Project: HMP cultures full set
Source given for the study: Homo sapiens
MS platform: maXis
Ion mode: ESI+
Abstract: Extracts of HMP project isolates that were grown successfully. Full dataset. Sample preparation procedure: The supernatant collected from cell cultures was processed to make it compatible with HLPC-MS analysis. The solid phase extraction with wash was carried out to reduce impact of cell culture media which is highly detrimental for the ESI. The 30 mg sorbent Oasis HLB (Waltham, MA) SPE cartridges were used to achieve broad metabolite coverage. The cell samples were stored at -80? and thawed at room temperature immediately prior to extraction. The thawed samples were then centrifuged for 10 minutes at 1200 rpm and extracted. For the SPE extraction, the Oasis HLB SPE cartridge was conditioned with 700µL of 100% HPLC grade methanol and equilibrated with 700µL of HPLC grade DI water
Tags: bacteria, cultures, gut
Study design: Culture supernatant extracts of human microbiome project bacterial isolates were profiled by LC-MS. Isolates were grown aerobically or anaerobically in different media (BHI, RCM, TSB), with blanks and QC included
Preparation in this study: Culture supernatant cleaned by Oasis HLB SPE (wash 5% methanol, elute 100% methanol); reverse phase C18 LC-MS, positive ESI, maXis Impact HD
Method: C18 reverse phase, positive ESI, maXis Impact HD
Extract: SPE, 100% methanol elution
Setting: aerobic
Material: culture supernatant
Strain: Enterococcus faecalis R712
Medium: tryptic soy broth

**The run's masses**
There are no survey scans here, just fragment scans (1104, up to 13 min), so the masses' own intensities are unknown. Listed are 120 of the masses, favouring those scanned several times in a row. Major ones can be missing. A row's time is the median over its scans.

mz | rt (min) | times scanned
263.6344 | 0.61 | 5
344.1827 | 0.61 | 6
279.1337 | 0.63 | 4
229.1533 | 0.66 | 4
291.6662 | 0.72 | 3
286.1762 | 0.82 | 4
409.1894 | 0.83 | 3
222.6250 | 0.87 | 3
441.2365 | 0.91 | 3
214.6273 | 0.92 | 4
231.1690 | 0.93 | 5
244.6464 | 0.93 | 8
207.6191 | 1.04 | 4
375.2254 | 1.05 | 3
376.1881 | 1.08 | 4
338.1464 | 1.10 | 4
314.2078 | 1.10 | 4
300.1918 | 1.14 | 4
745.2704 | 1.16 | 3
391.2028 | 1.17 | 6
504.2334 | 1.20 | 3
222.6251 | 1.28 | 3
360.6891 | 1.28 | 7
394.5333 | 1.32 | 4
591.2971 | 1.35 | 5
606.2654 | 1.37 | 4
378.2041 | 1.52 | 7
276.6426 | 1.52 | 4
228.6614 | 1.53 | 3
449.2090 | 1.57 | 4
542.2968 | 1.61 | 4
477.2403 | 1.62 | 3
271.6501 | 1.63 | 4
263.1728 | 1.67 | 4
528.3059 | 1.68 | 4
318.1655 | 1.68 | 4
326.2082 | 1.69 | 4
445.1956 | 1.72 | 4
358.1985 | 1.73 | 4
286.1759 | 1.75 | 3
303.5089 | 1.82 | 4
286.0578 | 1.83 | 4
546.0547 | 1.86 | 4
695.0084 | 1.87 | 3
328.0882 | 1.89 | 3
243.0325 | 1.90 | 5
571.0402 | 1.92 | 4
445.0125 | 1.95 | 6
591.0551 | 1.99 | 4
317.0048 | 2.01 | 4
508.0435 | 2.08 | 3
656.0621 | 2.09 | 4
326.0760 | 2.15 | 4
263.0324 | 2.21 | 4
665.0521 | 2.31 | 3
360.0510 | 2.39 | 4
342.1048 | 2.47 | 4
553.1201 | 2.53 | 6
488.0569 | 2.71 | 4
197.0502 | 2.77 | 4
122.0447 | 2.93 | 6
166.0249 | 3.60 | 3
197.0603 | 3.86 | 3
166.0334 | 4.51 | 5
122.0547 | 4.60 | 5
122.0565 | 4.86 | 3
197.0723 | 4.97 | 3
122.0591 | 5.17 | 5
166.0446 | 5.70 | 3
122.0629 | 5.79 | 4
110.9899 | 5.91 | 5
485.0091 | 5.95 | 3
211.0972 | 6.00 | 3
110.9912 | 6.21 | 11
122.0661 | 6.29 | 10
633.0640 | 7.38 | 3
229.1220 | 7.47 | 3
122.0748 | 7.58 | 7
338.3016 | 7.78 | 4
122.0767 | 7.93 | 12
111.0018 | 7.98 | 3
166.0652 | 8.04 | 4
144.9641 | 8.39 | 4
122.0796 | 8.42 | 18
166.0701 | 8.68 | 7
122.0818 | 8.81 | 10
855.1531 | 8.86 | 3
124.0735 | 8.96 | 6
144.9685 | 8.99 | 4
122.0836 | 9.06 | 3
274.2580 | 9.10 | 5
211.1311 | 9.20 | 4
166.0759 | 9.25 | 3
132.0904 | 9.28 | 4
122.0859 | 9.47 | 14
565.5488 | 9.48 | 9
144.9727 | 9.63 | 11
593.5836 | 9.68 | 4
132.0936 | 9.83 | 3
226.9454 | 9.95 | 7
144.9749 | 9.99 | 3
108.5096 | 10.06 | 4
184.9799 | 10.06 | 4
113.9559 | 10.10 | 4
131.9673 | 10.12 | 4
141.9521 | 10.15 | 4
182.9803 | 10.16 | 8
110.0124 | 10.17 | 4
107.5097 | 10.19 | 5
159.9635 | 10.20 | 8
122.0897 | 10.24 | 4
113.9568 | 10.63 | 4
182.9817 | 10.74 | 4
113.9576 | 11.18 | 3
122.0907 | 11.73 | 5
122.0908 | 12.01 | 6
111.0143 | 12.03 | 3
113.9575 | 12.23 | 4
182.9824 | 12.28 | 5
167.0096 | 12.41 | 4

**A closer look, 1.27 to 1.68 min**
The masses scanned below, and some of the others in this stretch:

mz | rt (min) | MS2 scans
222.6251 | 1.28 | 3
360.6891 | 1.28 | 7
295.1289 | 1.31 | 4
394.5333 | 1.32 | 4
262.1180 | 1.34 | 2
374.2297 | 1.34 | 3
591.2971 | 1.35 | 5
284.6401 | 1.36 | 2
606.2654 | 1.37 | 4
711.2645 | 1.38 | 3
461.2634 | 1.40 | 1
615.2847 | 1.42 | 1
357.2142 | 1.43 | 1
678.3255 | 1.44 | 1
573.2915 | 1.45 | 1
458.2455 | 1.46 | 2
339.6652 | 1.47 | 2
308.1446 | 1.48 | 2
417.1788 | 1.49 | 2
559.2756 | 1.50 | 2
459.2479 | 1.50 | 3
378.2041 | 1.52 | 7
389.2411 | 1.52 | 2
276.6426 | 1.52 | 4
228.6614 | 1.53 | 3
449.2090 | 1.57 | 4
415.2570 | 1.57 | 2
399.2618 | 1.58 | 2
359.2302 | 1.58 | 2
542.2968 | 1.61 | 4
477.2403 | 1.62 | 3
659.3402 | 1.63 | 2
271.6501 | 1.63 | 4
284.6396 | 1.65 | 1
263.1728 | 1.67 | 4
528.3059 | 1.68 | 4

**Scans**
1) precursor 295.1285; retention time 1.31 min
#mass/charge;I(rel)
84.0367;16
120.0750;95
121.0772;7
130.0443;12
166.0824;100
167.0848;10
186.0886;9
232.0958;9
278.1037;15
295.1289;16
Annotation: Ion C14H19N2O5+, likely [M+H]+ of C14H18N2O5; structure open.

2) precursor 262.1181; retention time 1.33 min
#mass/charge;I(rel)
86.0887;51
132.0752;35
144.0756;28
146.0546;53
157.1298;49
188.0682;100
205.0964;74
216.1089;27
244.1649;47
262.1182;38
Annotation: Ion formula probably C13H16N3O3+. This scan alone may not settle the call. Some main peaks are unassigned, so the spectrum may be mixed.

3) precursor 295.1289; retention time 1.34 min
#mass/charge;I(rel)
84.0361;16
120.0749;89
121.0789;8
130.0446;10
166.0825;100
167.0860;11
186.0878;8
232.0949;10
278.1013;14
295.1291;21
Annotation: Ion C14H19N2O5+, likely [M+H]+ of C14H18N2O5; structure open.

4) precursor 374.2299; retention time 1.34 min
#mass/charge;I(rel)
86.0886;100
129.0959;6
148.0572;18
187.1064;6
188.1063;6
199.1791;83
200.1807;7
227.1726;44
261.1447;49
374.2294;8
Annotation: Ion C17H32N3O6+, likely [M+H]+ of C17H31N3O6; structure open.

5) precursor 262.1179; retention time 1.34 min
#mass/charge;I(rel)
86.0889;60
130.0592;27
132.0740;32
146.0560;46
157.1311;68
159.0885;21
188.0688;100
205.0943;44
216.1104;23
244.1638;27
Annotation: Ion formula probably C13H16N3O3+. This scan alone may not settle the call. Some main peaks are unassigned, so the spectrum may be mixed.

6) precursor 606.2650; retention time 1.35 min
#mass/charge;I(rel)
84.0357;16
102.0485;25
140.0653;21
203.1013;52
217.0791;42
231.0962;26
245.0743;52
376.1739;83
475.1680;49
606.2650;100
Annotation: Ion C24H40N5O13+, likely [M+H]+ of C24H39N5O13; structure open.
Peak formulas, by exact mass: 203.1013 C8H15N2O4+; 217.0791 C6H11N5O4+•; 231.0962 C9H15N2O5+; 376.1739 C20H26NO6+; 606.2650 C24H40N5O13+ precursor

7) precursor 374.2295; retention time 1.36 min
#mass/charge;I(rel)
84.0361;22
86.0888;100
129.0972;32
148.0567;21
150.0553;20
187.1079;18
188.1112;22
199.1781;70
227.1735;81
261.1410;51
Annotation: Ion formula probably C17H32N3O6+. This scan alone may not settle the call. Some main peaks are unassigned, so the spectrum may be mixed.

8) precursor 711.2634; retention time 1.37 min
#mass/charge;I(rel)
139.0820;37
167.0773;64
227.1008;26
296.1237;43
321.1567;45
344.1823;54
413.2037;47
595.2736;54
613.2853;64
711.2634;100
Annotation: Formula C37H33F3N8O4 ([M+H]+), rings plus double bonds: 24. No structure assigned.
Peak formulas, by exact mass: 613.2853 C36H34FN8O+ (CF2O3 lost); 711.2634 C37H34F3N8O4+ precursor

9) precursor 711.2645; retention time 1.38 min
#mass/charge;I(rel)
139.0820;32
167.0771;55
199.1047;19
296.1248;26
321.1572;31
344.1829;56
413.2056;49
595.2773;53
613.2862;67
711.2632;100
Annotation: Neutral losses: H3PO4 to 613.2862.

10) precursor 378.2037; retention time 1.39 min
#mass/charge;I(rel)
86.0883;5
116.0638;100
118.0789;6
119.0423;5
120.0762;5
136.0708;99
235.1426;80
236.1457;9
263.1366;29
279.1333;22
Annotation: Ion C19H28N3O5+, likely [M+H]+ of C19H27N3O5; structure open. Class: Carboxylic acids and derivatives.
Structure candidates for C19H27N3O5 [M+H]+, most likely first: 15% Tyr-Val-Pro, CC(C)C(NC(=O)C(N)Cc1ccc(O)cc1)C(=O)N1CCCC1C(=O)O; 7% Val-Tyr-Pro, CC(C)C(N)C(=O)NC(Cc1ccc(O)cc1)C(=O)N1CCCC1C(=O)O; 78% other
Peak formulas, by exact mass: 120.0762 C3H10N3O2+; 136.0708 C3H10N3O3+; 235.1426 C13H19N2O2+; 263.1366 C14H19N2O3+; 279.1333 C14H19N2O4+ (C5H9NO lost)

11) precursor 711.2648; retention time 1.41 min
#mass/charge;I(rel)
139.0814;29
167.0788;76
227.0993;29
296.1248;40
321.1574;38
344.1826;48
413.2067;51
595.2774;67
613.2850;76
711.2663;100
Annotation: Neutral losses: H3PO4 to 613.2850.

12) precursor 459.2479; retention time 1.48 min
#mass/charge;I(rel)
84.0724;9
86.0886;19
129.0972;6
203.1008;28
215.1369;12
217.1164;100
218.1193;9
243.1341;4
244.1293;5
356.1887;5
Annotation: Ion C20H35N4O8+, likely [M+H]+ of C20H34N4O8; structure open. This scan alone may not settle the call.
Structure candidates for C20H34N4O8 [M+H]+, most likely first: 10% CCC(C)C(NC(=O)C(N)CCC(=O)O)C(=O)N1CCCC1C(=O)NC(C(=O)O)C(C)O (in silico); 3% CC(C)CC(NC(=O)C(N)CCC(=O)O)C(=O)N1CCCC1C(=O)NC(C(=O)O)C(C)O (in silico); 87% other
Peak formulas, by exact mass: 203.1008 C8H15N2O4+; 215.1369 C10H19N2O3+; 217.1164 C9H17N2O4+; 244.1293 C10H18N3O4+

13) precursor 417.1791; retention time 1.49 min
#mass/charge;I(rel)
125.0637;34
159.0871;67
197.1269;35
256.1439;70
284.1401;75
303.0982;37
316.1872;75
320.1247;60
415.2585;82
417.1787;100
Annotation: The ion is C20H25N4O6+. This scan alone may not settle the call.
Peak formulas, by exact mass: 159.0871 C5H11N4O2+; 197.1269 C10H17N2O2+; 256.1439 C15H18N3O+; 303.0982 C15H15N2O5+; 316.1872 C17H24N4O2+•; 417.1787 C20H25N4O6+ precursor

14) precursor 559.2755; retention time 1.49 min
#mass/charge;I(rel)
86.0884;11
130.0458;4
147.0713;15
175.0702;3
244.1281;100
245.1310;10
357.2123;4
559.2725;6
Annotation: Ion C23H39N6O10+, likely [M+H]+ of C23H38N6O10; structure open. Class: Polypeptides.
Peak formulas, by exact mass: 244.1281 C10H18N3O4+; 559.2725 C23H39N6O10+ precursor

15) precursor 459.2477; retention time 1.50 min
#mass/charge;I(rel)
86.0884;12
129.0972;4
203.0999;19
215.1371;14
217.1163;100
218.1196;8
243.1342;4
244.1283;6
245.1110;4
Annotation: Ion formula probably C20H35N4O8+. This scan alone may not settle the call.
Peak formulas, by exact mass: 215.1371 C10H19N2O3+; 217.1163 C9H17N2O4+; 243.1342 C11H19N2O4+; 244.1283 C10H18N3O4+; 245.1110 C10H17N2O5+

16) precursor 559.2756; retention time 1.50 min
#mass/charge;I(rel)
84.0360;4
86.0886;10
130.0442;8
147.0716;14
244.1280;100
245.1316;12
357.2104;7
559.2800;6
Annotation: Ion C23H39N6O10+, likely [M+H]+ of C23H38N6O10; structure open. Class: Polypeptides.
Peak formulas, by exact mass: 244.1280 C10H18N3O4+

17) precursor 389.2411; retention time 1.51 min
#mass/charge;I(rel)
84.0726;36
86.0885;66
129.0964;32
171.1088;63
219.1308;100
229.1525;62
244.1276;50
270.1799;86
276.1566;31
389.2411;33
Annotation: Ion formula probably C17H33N4O6+. This scan alone may not settle the call.

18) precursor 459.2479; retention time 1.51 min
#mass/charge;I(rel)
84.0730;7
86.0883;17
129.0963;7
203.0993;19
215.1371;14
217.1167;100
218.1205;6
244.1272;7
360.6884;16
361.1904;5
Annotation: Ion formula probably C20H35N4O8+. This scan alone may not settle the call.
Peak formulas, by exact mass: 215.1371 C10H19N2O3+; 217.1167 C9H17N2O4+; 244.1272 C10H18N3O4+

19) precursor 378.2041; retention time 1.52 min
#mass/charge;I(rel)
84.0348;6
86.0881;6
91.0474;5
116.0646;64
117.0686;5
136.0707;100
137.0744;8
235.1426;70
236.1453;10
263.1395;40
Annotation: Ion C19H28N3O5+, likely [M+H]+ of C19H27N3O5; structure open. Class: Carboxylic acids and derivatives.
Structure candidates for C19H27N3O5 [M+H]+, most likely first: 15% Tyr-Val-Pro, CC(C)C(NC(=O)C(N)Cc1ccc(O)cc1)C(=O)N1CCCC1C(=O)O; 7% Val-Tyr-Pro, CC(C)C(N)C(=O)NC(Cc1ccc(O)cc1)C(=O)N1CCCC1C(=O)O; 78% other
Peak formulas, by exact mass: 136.0707 C3H10N3O3+; 235.1426 C13H19N2O2+; 263.1395 C14H19N2O3+

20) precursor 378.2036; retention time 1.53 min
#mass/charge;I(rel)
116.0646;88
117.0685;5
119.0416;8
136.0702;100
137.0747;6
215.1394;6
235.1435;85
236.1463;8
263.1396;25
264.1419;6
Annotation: Ion C19H28N3O5+, likely [M+H]+ of C19H27N3O5; structure open. Class: Carboxylic acids and derivatives.
Structure candidates for C19H27N3O5 [M+H]+, most likely first: 15% Tyr-Val-Pro, CC(C)C(NC(=O)C(N)Cc1ccc(O)cc1)C(=O)N1CCCC1C(=O)O; 7% Val-Tyr-Pro, CC(C)C(N)C(=O)NC(Cc1ccc(O)cc1)C(=O)N1CCCC1C(=O)O; 78% other
Peak formulas, by exact mass: 136.0702 C3H10N3O3+; 215.1394 C10H19N2O3+; 235.1435 C13H19N2O2+; 263.1396 C14H19N2O3+

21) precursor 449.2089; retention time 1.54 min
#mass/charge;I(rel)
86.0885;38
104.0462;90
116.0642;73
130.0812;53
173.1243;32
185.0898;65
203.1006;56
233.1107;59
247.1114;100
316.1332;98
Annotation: [M+H]+ of C18H32N4O7S; a weak lead is CSCCC(NC(=O)C(NC(=O)C(N)C(C)O)C(C)O)C(=O)N1CCCC1C(=O)O or something close to it. Class: Carboxylic acids and derivatives.
Peak formulas, by exact mass: 203.1006 C8H15N2O4+; 247.1114 C10H19N2O3S+

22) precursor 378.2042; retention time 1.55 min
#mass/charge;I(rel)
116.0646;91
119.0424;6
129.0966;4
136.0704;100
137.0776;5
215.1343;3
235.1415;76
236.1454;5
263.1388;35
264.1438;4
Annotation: Ion C19H28N3O5+, likely [M+H]+ of C19H27N3O5; structure open. Class: Carboxylic acids and derivatives.
Structure candidates for C19H27N3O5 [M+H]+, most likely first: 15% Tyr-Val-Pro, CC(C)C(NC(=O)C(N)Cc1ccc(O)cc1)C(=O)N1CCCC1C(=O)O; 7% Val-Tyr-Pro, CC(C)C(N)C(=O)NC(Cc1ccc(O)cc1)C(=O)N1CCCC1C(=O)O; 78% other
Peak formulas, by exact mass: 136.0704 C3H10N3O3+; 263.1388 C14H19N2O3+

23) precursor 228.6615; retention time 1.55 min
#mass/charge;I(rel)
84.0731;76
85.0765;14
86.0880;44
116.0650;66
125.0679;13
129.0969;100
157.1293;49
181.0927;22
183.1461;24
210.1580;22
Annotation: Unassigned.

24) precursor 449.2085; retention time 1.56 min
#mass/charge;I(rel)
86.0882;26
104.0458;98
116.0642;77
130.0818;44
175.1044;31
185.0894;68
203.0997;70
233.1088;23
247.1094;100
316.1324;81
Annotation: [M+H]+ of C18H32N4O7S; a weak lead is CSCCC(NC(=O)C(NC(=O)C(N)C(C)O)C(C)O)C(=O)N1CCCC1C(=O)O or something close to it. Class: Carboxylic acids and derivatives.
Peak formulas, by exact mass: 233.1088 C13H17N2S+; 247.1094 C10H19N2O3S+; 316.1324 C13H22N3O4S+

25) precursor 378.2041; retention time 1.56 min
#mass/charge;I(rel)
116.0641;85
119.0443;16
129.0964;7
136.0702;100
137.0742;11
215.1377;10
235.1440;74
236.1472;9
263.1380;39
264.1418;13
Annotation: Ion C19H28N3O5+, likely [M+H]+ of C19H27N3O5; structure open. Class: Carboxylic acids and derivatives.
Structure candidates for C19H27N3O5 [M+H]+, most likely first: 14% Tyr-Val-Pro, CC(C)C(NC(=O)C(N)Cc1ccc(O)cc1)C(=O)N1CCCC1C(=O)O; 7% Val-Tyr-Pro, CC(C)C(N)C(=O)NC(Cc1ccc(O)cc1)C(=O)N1CCCC1C(=O)O; 79% other
Peak formulas, by exact mass: 119.0443 C3H7N2O3+; 136.0702 C3H10N3O3+; 215.1377 C10H19N2O3+; 235.1440 C13H19N2O2+; 263.1380 C14H19N2O3+

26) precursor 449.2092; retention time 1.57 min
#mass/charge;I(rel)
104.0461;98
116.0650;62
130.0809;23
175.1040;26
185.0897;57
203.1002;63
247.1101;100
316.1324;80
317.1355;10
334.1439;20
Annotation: [M+H]+ of C18H32N4O7S; a weak lead is CSCCC(NC(=O)C(NC(=O)C(N)C(C)O)C(C)O)C(=O)N1CCCC1C(=O)O or something close to it. Class: Carboxylic acids and derivatives.
Peak formulas, by exact mass: 247.1101 C10H19N2O3S+; 316.1324 C13H22N3O4S+

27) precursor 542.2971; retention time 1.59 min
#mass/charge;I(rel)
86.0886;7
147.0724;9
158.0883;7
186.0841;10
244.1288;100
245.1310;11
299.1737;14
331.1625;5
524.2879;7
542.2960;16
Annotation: Ion C23H40N7O8+, likely [M+H]+ of C23H39N7O8; structure open. Class: Polypeptides.
Peak formulas, by exact mass: 299.1737 C18H23N2O2+; 542.2960 C23H40N7O8+ precursor

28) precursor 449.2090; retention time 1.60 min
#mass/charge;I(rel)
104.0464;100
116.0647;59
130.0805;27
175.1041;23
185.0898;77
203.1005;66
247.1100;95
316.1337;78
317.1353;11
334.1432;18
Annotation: [M+H]+ of C18H32N4O7S; a weak lead is CSCCC(NC(=O)C(NC(=O)C(N)C(C)O)C(C)O)C(=O)N1CCCC1C(=O)O or something close to it. Class: Carboxylic acids and derivatives.
Peak formulas, by exact mass: 203.1005 C8H15N2O4+; 247.1100 C10H19N2O3S+; 334.1432 C13H24N3O5S+

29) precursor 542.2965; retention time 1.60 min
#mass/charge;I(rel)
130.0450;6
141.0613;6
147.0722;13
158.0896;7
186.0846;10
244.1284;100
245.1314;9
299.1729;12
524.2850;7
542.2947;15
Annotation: Ion C23H40N7O8+, likely [M+H]+ of C23H39N7O8; structure open. Class: Polypeptides.
Structure candidates for C23H39N7O8 [M+H]+, most likely first: 10% CC(C)CC(NC(=O)CNC(=O)C(N)CCC(N)=O)C(=O)N1CCCC1C(=O)NC(CCC(N)=O)C(=O)O (in silico); 3% CCC(C)C(NC(=O)CNC(=O)C(N)CCC(N)=O)C(=O)N1CCCC1C(=O)NC(CCC(N)=O)C(=O)O (in silico); 87% other
Peak formulas, by exact mass: 524.2850 C23H38N7O7+ (H2O lost); 542.2947 C23H40N7O8+ precursor

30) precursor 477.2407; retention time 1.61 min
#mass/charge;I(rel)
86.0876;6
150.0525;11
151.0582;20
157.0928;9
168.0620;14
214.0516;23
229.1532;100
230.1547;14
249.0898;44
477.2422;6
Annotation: The ion is C20H37N4O7S+. Class: Polypeptides.
Peak formulas, by exact mass: 214.0516 C9H12NO3S+; 229.1532 C11H21N2O3+

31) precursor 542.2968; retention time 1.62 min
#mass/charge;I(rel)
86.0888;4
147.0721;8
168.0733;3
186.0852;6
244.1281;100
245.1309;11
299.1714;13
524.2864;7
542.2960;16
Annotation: Ion C23H40N7O8+, likely [M+H]+ of C23H39N7O8; structure open. Class: Polypeptides.

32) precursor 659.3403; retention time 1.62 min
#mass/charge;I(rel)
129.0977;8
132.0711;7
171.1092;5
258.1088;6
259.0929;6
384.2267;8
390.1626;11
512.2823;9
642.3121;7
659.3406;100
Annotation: Neutral losses: NH3 to 642.3121.

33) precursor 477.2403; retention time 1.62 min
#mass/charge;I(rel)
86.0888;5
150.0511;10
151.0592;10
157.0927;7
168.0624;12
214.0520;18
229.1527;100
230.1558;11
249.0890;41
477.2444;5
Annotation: Ion C20H37N4O7S+, likely [M+H]+ of C20H36N4O7S; structure open. Class: Polypeptides.
Structure candidates for C20H36N4O7S [M+H]+, most likely first: 8% CCC(C)C(NC(=O)C1CCCN1C(=O)C(CCS(C)=O)NC(=O)C(N)C(C)O)C(=O)O (in silico); 3% CC(C)CC(NC(=O)C1CCCN1C(=O)C(CCS(C)=O)NC(=O)C(N)C(C)O)C(=O)O (in silico); 89% other
Peak formulas, by exact mass: 150.0511 C3H8N3O4+; 151.0592 C5H11O5+; 214.0520 C9H12NO3S+; 229.1527 C11H21N2O3+

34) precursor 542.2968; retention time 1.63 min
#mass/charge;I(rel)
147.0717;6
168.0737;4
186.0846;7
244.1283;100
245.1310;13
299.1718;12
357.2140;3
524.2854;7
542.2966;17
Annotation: Ion C23H40N7O8+, likely [M+H]+ of C23H39N7O8; structure open. Class: Polypeptides.

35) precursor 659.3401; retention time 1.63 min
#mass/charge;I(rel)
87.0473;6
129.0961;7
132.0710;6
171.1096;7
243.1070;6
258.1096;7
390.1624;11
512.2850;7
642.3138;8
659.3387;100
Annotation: Ion C27H47N8O11+, likely [M+H]+ of C27H46N8O11; structure open. This scan alone may not settle the call.

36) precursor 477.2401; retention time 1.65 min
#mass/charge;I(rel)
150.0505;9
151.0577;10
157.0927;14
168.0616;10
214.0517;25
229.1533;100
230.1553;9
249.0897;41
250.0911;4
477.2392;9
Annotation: The ion is C20H37N4O7S+. Class: Polypeptides.
Peak formulas, by exact mass: 150.0505 C3H8N3O4+; 151.0577 C9H11S+; 168.0616 C3H10N3O5+; 214.0517 C9H12NO3S+; 229.1533 C11H21N2O3+; 477.2392 C20H37N4O7S+ precursor

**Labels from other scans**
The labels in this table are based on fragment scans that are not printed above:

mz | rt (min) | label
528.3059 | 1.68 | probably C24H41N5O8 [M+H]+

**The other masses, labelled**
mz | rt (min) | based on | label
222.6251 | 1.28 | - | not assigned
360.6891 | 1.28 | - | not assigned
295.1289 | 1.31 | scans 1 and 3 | probably C14H18N2O5 [M+H]+
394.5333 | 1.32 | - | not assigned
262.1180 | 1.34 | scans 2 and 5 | tentatively C13H16N3O3+ (the spectrum may be mixed)
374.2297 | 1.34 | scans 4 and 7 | probably C17H31N3O6 [M+H]+
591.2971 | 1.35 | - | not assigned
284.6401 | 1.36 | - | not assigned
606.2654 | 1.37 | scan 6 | probably C24H39N5O13 [M+H]+
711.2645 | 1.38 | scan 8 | probably C37H33F3N8O4 [M+H]+
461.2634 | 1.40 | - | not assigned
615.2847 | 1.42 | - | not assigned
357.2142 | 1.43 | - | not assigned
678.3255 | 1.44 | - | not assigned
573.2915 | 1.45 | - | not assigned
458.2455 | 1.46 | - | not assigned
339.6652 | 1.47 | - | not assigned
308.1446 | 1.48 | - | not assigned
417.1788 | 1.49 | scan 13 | probably C20H25N4O6+
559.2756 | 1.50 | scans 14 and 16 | probably C23H38N6O10 [M+H]+
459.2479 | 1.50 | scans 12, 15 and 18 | probably C20H34N4O8 [M+H]+
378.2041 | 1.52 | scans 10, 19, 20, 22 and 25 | probably C19H27N3O5 [M+H]+
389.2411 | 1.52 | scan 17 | tentatively C17H33N4O6+
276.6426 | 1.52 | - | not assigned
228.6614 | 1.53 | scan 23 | not assigned
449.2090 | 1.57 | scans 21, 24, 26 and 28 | tentatively CSCCC(NC(=O)C(NC(=O)C(N)C(C)O)C(C)O)C(=O)N1CCCC1C(=O)O or an isomer, C18H32N4O7S [M+H]+
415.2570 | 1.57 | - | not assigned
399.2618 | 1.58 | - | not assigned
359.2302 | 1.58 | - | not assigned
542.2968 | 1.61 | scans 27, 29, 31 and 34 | probably C23H39N7O8 [M+H]+
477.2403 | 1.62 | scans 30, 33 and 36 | probably C20H36N4O7S [M+H]+
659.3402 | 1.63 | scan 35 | probably C27H46N8O11 [M+H]+
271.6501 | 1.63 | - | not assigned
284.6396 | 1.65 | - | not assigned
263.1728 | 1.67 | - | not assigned